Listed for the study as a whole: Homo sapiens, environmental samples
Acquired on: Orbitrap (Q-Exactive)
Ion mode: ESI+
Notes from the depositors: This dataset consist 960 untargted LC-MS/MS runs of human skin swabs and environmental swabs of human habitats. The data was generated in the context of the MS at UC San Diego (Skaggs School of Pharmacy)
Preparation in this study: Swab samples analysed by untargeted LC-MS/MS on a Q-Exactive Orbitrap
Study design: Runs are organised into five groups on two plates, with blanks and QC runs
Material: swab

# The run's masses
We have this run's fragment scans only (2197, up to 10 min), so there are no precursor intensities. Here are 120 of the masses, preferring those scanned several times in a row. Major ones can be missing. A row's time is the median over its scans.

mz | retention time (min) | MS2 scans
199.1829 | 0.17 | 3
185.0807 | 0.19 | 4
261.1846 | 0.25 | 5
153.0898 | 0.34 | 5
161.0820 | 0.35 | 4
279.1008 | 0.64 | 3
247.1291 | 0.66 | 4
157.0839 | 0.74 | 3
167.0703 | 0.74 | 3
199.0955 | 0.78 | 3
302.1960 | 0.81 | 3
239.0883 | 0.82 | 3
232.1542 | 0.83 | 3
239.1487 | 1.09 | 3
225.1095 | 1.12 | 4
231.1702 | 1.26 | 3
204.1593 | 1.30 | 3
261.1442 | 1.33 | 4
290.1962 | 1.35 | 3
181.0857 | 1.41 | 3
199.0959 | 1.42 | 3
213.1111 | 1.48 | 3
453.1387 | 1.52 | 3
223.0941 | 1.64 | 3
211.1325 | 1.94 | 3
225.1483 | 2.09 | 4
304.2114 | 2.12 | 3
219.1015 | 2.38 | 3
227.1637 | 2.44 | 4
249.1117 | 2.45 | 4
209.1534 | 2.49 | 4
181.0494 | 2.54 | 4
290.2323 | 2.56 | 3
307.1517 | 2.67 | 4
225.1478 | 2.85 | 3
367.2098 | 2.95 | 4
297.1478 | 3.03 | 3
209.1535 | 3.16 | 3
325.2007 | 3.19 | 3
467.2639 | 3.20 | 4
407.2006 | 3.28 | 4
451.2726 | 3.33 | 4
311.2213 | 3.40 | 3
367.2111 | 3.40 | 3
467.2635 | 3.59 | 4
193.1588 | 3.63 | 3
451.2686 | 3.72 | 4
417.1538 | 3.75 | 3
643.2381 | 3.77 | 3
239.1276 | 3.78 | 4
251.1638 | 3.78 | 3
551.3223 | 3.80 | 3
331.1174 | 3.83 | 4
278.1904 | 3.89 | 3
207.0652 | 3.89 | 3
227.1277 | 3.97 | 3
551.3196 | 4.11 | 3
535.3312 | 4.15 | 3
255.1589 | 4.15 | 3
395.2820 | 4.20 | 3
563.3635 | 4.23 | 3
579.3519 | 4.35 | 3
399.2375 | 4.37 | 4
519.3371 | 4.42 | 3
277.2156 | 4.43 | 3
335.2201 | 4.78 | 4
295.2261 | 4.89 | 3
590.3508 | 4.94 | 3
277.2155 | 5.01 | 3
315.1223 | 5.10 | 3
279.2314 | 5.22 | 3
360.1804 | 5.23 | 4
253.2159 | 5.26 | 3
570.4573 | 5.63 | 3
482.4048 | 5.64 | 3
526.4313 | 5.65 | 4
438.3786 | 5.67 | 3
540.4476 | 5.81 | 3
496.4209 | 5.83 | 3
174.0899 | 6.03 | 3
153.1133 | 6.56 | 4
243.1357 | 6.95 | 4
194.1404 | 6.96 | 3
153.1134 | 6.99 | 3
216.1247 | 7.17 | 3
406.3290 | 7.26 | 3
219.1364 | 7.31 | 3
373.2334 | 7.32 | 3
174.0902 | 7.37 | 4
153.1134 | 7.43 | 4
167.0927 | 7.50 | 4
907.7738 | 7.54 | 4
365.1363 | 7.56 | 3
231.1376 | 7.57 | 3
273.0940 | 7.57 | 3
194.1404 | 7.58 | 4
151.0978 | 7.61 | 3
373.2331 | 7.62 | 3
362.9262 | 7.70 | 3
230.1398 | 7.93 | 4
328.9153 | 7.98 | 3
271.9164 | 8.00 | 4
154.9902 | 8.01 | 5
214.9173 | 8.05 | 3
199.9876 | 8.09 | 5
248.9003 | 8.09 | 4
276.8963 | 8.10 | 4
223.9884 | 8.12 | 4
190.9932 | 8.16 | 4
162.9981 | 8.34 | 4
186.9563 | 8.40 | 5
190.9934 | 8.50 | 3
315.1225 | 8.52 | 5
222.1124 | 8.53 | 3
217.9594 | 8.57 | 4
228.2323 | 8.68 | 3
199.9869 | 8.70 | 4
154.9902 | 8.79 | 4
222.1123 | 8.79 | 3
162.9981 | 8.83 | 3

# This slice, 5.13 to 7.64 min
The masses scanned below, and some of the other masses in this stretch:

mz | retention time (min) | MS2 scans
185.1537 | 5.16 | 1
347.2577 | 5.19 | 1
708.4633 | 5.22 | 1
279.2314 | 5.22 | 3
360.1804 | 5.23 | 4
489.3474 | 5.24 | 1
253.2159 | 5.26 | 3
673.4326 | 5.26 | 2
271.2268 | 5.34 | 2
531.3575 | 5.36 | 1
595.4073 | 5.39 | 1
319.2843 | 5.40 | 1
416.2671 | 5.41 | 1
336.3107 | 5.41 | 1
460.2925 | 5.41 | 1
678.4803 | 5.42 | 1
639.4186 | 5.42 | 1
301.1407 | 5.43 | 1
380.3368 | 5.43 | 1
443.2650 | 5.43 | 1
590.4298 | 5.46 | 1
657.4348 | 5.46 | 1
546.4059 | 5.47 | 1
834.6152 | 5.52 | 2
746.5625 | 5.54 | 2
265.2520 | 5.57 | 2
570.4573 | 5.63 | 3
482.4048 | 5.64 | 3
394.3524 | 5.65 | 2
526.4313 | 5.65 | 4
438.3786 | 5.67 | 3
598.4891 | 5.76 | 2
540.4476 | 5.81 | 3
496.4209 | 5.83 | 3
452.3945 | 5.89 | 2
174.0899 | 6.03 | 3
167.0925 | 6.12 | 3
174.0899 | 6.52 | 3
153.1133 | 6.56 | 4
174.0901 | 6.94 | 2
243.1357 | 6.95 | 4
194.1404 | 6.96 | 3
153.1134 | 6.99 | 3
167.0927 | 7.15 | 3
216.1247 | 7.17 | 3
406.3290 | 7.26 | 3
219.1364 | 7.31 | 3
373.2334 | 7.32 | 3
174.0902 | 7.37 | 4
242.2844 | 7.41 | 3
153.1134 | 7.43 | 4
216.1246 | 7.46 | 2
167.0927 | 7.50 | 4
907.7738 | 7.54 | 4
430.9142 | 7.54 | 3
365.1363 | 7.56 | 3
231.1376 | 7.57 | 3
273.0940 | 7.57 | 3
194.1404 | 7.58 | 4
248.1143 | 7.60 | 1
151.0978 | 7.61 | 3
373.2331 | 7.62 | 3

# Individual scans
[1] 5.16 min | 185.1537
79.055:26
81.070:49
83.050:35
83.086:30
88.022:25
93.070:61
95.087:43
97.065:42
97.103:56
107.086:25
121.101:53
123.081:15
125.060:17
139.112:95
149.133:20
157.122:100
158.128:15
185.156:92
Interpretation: Mass differences fit C2H4 to 157.122, 2 H2O to 149.133, C2H6O to 139.112. Ranked ion formulas (unconfirmed): C11H21O2+, score 0.51. If C11H21O2+: fragments: 157.122 C9H17O2+, 149.133 C11H17+, 139.112 C9H15O+, 107.086 C8H11+, 97.065 C6H9O+, 93.070 C7H9+, 83.086 C6H11+, 83.050 C5H7O+, 81.070 C6H9+, 79.055 C6H7+. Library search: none.

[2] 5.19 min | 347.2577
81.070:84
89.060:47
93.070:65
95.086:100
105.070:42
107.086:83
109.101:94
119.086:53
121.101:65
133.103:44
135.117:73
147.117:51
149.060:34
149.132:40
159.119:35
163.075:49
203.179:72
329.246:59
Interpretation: Mass differences fit H2O to 329.246. Fragments with one fitting formula: 149.132 C11H17+, 147.117 C11H15+, 135.117 C10H15+, 119.086 C9H11+, 109.101 C8H13+, 107.086 C8H11+, 105.070 C8H9+, 95.086 C7H11+, 93.070 C7H9+, 89.060 C4H9O2+. Formula: undetermined. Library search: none.

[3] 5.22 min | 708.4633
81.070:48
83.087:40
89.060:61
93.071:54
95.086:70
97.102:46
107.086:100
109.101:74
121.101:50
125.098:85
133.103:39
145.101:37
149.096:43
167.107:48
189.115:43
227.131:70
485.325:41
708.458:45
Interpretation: Fragments with one fitting formula: 149.096 C10H13O+, 145.101 C11H13+, 109.101 C8H13+, 107.086 C8H11+, 97.102 C7H13+, 95.086 C7H11+, 89.060 C4H9O2+. Formula: undetermined. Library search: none.

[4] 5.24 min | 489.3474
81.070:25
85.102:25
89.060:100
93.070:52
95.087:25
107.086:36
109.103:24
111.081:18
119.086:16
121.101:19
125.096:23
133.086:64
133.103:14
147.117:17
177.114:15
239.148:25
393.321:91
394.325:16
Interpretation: Fragments with one fitting formula: 147.117 C11H15+, 133.086 C6H13O3+, 119.086 C9H11+, 111.081 C7H11O+, 107.086 C8H11+, 93.070 C7H9+, 89.060 C4H9O2+, 85.102 C6H13+. Formula: undetermined. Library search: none.

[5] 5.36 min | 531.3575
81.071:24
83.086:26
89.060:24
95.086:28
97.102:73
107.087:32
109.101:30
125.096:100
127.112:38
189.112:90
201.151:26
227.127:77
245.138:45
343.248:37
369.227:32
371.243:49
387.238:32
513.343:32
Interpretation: Fragments with one fitting formula: 127.112 C8H15O+, 109.101 C8H13+, 97.102 C7H13+, 95.086 C7H11+, 89.060 C4H9O2+, 83.086 C6H11+. Formula: undetermined. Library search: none.

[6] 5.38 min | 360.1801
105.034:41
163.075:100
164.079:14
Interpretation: [M+NH4]+ of C20H22O5; best candidate, uncertain: Di(propylene glycol) dibenzoate, CC(COCC(C)OC(=O)c1ccccc1)OC(=O)c1ccccc1. Estimated probability 0.63. Likely class: Benzene and substituted derivatives.
Peaks:
163.075 = C10H11O2+ (C10H15NO3 lost)
105.034 = C7H5O+
Ranked candidates for C20H22O5 [M+NH4]+:
Di(propylene glycol) dibenzoate, CC(COCC(C)OC(=O)c1ccccc1)OC(=O)c1ccccc1 (0.63)
2-(2-benzoyloxypropoxy)propyl benzoate, CC(COC(=O)c1ccccc1)OCC(C)OC(=O)c1ccccc1 (0.14)
2-(1-benzoyloxypropan-2-yloxy)propyl benzoate, CC(COC(=O)c1ccccc1)OC(C)COC(=O)c1ccccc1 (0.06)
3-(3-benzoyloxypropoxy)propyl benzoate, O=C(OCCCOCCCOC(=O)c1ccccc1)c1ccccc1 (0.04)
other (0.13)

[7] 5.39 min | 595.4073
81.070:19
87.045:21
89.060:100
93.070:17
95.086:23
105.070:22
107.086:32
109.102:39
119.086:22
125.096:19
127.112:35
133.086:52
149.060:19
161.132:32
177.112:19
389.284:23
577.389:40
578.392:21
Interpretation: Fragments with one fitting formula: 161.132 C12H17+, 133.086 C6H13O3+, 127.112 C8H15O+, 119.086 C9H11+, 109.102 C8H13+, 107.086 C8H11+, 105.070 C8H9+, 95.086 C7H11+, 89.060 C4H9O2+, 87.045 C4H7O2+. Formula: undetermined. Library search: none.

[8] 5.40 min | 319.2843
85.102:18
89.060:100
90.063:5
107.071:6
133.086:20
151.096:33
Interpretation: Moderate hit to Triethylene Glycol Monododecyl Ether, CCCCCCCCCCCCOCCOCCOCCO; C18H38O4 as [M+H]+. The formula is firmer than the structure. The spectrum does not place double bonds or branches.
Peaks:
151.096 = C6H15O4+ (C12H24 lost)
107.071 = C4H11O3+
85.102 = C6H13+

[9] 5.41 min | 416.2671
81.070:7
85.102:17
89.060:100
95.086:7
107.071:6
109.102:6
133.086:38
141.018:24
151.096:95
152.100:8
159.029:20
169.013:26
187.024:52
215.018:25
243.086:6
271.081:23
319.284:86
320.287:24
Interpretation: Tentatively 2-[2-(2-dodecoxyethoxy)ethoxy]ethyl hydrogen sulfate, CCCCCCCCCCCCOCCOCCOCCOS(=O)(=O)O or a related isomer (C18H38O7S, [M+NH4]+). Estimated probability 0.60.
Peaks:
319.284 = C18H39O4+ (H3NO3S lost)
159.029 = C6H7O5+
151.096 = C6H15O4+
141.018 = C6H5O4+
133.086 = C6H13O3+
109.102 = C8H13+
107.071 = C4H11O3+
95.086 = C7H11+
89.060 = C4H9O2+
85.102 = C6H13+
81.070 = C6H9+

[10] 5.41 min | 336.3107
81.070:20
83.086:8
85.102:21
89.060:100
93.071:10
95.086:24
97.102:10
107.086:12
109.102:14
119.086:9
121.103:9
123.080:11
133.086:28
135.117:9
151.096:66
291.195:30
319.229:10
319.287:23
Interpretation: Appears at about the same time as scan 8, and the two masses fit one molecule, C18H38O4, as [M+H]+ there and [M+NH4]+ here. Tentatively Triethylene Glycol Monododecyl Ether, CCCCCCCCCCCCOCCOCCOCCO or a related isomer (C18H38O4, [M+NH4]+). Estimated probability 0.66.
Peaks:
151.096 = C6H15O4+ (C12H27N lost)
135.117 = C10H15+
119.086 = C9H11+
109.102 = C8H13+
107.086 = C8H11+
97.102 = C7H13+
95.086 = C7H11+
85.102 = C6H13+
83.086 = C6H11+
81.070 = C6H9+

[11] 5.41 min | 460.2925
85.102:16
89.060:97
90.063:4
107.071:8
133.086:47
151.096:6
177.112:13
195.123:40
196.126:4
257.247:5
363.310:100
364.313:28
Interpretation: Ion C20H46NO8S+, likely [M+NH4]+ of C20H42O8S; structure open. This scan alone may not settle the call. Estimated probability 0.82.
Peaks:
363.310 = C20H43O5+ (H3NO3S lost)
257.247 = C16H33O2+
195.123 = C8H19O5+
177.112 = C8H17O4+
151.096 = C6H15O4+
133.086 = C6H13O3+
107.071 = C4H11O3+
89.060 = C4H9O2+
85.102 = C6H13+
Ranked candidates for C20H42O8S [M+NH4]+:
CCCCCCCCCCCCOCCOCCOCCOCCOS(=O)(=O)O (0.44)
other (0.56)

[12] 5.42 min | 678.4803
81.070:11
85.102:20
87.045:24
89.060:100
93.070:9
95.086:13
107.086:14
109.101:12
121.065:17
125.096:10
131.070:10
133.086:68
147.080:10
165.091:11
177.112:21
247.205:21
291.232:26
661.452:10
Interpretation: Tentatively CCCCCCCCCc1ccc(OCCOCCOCCOCCOCCOCCOCCOCCOCCOCCO)cc1 or a related isomer (C35H64O11, [M+NH4]+). Estimated probability 0.52.
Peaks:
661.452 = C35H65O11+ (NH3 lost)
291.232 = C19H31O2+
247.205 = C17H27O+
177.112 = C8H17O4+
165.091 = C10H13O2+
147.080 = C10H11O+
133.086 = C6H13O3+
131.070 = C6H11O3+
121.065 = C8H9O+
109.101 = C8H13+
107.086 = C8H11+
95.086 = C7H11+
93.070 = C7H9+
89.060 = C4H9O2+
87.045 = C4H7O2+
85.102 = C6H13+
81.070 = C6H9+
Ranked candidates for C35H64O11 [M+NH4]+:
CCCCCCCCCc1ccc(OCCOCCOCCOCCOCCOCCOCCOCCOCCOCCO)cc1 (0.17)
CCCCCCC(C)(C)c1ccc(OCCOCCOCCOCCOCCOCCOCCOCCOCCOCCO)cc1 (0.14)
CC(C)CC(C)CC(C)c1ccc(OCCOCCOCCOCCOCCOCCOCCOCCOCCOCCO)cc1 (0.06)
other (0.63)

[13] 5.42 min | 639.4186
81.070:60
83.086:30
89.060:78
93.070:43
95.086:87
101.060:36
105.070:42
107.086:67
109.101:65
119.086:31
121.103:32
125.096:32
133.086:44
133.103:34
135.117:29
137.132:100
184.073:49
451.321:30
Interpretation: Fragments with one fitting formula: 137.132 C10H17+, 135.117 C10H15+, 133.086 C6H13O3+, 119.086 C9H11+, 109.101 C8H13+, 107.086 C8H11+, 105.070 C8H9+, 101.060 C5H9O2+, 95.086 C7H11+, 93.070 C7H9+, 89.060 C4H9O2+, 83.086 C6H11+. Formula: undetermined. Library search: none.

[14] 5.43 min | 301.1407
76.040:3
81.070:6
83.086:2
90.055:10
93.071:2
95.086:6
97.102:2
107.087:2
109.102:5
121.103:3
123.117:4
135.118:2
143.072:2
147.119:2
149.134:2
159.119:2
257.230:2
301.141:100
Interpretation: Tentative composition C16H22NaO4+. This scan alone may not settle the call.

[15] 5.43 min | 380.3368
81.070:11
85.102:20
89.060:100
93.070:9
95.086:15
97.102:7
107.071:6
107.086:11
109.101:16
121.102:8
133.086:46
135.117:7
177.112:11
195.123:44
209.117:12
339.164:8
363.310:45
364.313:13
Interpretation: [M+NH4]+ of C20H42O5; probably 3,6,9,12-Tetraoxatetracosan-1-ol, CCCCCCCCCCCCOCCOCCOCCOCCO or a near isomer. Estimated probability 0.78.
Peaks:
363.310 = C20H43O5+ (NH3 lost)
195.123 = C8H19O5+ (C12H27N lost)
135.117 = C10H15+
109.101 = C8H13+
107.086 = C8H11+
107.071 = C4H11O3+
97.102 = C7H13+
95.086 = C7H11+
93.070 = C7H9+
85.102 = C6H13+
81.070 = C6H9+

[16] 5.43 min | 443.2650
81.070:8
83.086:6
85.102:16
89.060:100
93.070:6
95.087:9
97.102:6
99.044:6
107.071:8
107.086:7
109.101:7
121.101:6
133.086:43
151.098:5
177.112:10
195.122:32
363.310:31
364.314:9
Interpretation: Comes out with scan 11, and the two masses fit one molecule, C20H42O8S, as [M+NH4]+ there and [M+H]+ here. Without that clue: Tentative composition C23H39O8+. Possibly formed in the source. Estimated probability 0.62.
Peaks:
195.122 = C8H19O5+
177.112 = C8H17O4+
133.086 = C6H13O3+
109.101 = C8H13+
107.086 = C8H11+
107.071 = C4H11O3+
99.044 = C5H7O2+
97.102 = C7H13+
93.070 = C7H9+
89.060 = C4H9O2+
85.102 = C6H13+
83.086 = C6H11+
81.070 = C6H9+

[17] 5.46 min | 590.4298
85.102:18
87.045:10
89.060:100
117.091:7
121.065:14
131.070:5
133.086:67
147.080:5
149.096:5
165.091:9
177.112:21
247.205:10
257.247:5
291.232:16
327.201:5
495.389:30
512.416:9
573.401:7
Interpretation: Fragments with one fitting formula: 133.086 C6H13O3+, 121.065 C8H9O+, 117.091 C6H13O2+, 89.060 C4H9O2+, 87.045 C4H7O2+. Formula: undetermined. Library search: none.

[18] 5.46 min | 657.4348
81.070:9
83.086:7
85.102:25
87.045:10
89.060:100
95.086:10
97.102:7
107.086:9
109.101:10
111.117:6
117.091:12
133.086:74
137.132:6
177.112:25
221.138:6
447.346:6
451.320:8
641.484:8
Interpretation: Ranked ion formulas (unconfirmed): C39H61O8+, score 0.89. The first would be C39H60O8 as [M+H]+. If C39H61O8+: peaks explained: 451.320 C30H43O3+, 447.346 C28H47O4+, 137.132 C10H17+, 117.091 C6H13O2+, 111.117 C8H15+, 109.101 C8H13+, 107.086 C8H11+, 97.102 C7H13+, 95.086 C7H11+, 87.045 C4H7O2+, 85.102 C6H13+, 83.086 C6H11+, 81.070 C6H9+. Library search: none.

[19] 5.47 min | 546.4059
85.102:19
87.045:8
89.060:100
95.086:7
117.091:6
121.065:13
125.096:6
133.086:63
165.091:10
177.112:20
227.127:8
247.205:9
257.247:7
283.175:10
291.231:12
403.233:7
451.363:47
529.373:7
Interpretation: Fragments with one fitting formula: 133.086 C6H13O3+, 121.065 C8H9O+, 117.091 C6H13O2+, 95.086 C7H11+, 89.060 C4H9O2+. Formula: undetermined. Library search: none.

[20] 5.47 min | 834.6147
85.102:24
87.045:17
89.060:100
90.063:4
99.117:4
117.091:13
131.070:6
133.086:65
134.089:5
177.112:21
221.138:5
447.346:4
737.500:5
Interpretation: Tentatively CCCCCCCCCCCCCOCCOCCOCCOCCOCCOCCOCCOCCOCCOCCOCCOCCOCCOCCO or a related isomer (C41H84O15, [M+NH4]+). Estimated probability 0.51.
Peaks:
447.346 = C28H47O4+
221.138 = C10H21O5+
177.112 = C8H17O4+
133.086 = C6H13O3+
131.070 = C6H11O3+
117.091 = C6H13O2+
99.117 = C7H15+
89.060 = C4H9O2+
87.045 = C4H7O2+
85.102 = C6H13+
Ranked candidates for C41H84O15 [M+NH4]+:
CCCCCCCCCCCCCOCCOCCOCCOCCOCCOCCOCCOCCOCCOCCOCCOCCOCCOCCO (0.37)
CC(C)CCCCCCCCCCOCCOCCOCCOCCOCCOCCOCCOCCOCCOCCOCCOCCOCCOCCO (0.05)
other (0.58)

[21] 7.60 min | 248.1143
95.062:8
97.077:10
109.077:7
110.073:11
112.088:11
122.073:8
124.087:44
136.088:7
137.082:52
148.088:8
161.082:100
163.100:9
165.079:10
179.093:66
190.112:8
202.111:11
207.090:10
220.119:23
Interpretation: Tentative composition C11H14N5O2+. Estimated probability 0.61.
Peaks:
220.119 = C10H14N5O+ (CO lost)
179.093 = C8H11N4O+ (C3H3NO lost)
165.079 = C9H11NO2+•
161.082 = C8H9N4+ (C3H5NO2 lost)
137.082 = C6H9N4+ (C5H5NO2 lost)
124.087 = C6H10N3+ (C5H4N2O2 lost)
109.077 = C6H9N2+ (C5H5N3O2 lost)

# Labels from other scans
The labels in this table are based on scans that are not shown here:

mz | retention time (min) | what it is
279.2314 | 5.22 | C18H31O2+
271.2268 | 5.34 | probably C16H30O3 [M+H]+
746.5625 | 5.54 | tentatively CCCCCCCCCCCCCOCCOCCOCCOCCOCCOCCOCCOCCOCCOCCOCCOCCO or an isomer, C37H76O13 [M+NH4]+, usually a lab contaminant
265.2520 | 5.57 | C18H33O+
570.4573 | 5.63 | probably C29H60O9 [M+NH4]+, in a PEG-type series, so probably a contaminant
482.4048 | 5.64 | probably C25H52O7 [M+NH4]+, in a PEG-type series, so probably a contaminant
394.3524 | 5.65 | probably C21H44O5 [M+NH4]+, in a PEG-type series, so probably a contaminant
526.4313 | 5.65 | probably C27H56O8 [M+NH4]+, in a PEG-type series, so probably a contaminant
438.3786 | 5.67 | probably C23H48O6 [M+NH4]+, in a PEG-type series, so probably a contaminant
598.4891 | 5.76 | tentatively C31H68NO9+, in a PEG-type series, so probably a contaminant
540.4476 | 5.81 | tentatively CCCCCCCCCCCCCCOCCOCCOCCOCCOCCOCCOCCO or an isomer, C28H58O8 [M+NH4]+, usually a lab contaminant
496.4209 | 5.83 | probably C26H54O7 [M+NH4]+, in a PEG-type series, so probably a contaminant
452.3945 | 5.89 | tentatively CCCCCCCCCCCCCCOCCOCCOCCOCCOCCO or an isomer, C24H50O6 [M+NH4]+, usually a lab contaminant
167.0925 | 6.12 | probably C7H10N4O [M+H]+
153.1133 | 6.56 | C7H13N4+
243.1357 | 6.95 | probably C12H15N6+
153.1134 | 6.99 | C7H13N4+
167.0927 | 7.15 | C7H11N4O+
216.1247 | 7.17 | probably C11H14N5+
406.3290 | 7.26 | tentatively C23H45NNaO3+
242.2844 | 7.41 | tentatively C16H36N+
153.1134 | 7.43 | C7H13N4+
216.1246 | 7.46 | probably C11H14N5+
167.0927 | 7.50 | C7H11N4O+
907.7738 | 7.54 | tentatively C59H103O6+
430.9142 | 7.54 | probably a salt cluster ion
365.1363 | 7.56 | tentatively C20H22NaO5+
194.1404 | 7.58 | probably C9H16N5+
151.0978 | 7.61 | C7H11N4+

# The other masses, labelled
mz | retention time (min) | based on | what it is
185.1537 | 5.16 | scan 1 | unassigned
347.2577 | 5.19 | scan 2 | unassigned
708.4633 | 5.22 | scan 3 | unassigned
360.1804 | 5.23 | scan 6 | tentatively Di(propylene glycol) dibenzoate, C20H22O5 [M+NH4]+, usually a lab contaminant
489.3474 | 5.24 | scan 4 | unassigned
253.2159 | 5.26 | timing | probably [M+H-H2O]+ of the molecule that gives 271.2268 (C16H30O3)
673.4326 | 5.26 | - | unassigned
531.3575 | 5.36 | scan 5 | unassigned
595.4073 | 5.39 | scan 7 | unassigned
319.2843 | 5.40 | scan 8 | tentatively Triethylene Glycol Monododecyl Ether or an isomer, C18H38O4 [M+H]+, usually a lab contaminant
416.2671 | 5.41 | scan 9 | tentatively 2-[2-(2-dodecoxyethoxy)ethoxy]ethyl hydrogen sulfate or an isomer, C18H38O7S [M+NH4]+, usually a lab contaminant
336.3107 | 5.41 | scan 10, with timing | probably [M+NH4]+ of the molecule that gives 319.2843 (tentatively Triethylene Glycol Monododecyl Ether or an isomer), usually a lab contaminant
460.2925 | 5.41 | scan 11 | probably C20H42O8S [M+NH4]+
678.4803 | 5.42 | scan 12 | tentatively CCCCCCCCCc1ccc(OCCOCCOCCOCCOCCOCCOCCOCCOCCOCCO)cc1 or an isomer, C35H64O11 [M+NH4]+, usually a lab contaminant
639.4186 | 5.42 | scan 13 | unassigned
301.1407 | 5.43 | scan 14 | tentatively C16H22NaO4+
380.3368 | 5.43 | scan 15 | likely 3,6,9,12-Tetraoxatetracosan-1-ol or an isomer, C20H42O5 [M+NH4]+, usually a lab contaminant
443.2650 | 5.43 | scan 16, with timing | tentatively C23H39O8+, though it may just be [M+H]+ of the molecule that gives 460.2925 (C20H42O8S)
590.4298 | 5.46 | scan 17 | unassigned
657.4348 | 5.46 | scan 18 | unassigned
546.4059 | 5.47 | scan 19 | unassigned
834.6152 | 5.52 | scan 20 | tentatively CCCCCCCCCCCCCOCCOCCOCCOCCOCCOCCOCCOCCOCCOCCOCCOCCOCCOCCO or an isomer, C41H84O15 [M+NH4]+, usually a lab contaminant
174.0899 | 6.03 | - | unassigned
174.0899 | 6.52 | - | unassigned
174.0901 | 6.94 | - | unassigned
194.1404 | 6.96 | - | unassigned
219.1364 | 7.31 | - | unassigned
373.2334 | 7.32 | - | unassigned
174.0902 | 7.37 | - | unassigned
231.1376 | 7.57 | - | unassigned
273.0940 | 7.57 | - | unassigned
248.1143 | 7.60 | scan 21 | tentatively C11H14N5O2+
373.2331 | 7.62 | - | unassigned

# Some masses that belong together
- At 5.34 min, 2 masses probably come from one molecule, C16H30O3: 271.2268 [M+H]+ and 253.2159 [M+H-H2O]+.
- At 5.40 min, 2 masses probably come from one molecule, tentatively Triethylene Glycol Monododecyl Ether or an isomer (C18H38O4), usually a lab contaminant: 319.2843 [M+H]+ and 336.3107 [M+NH4]+.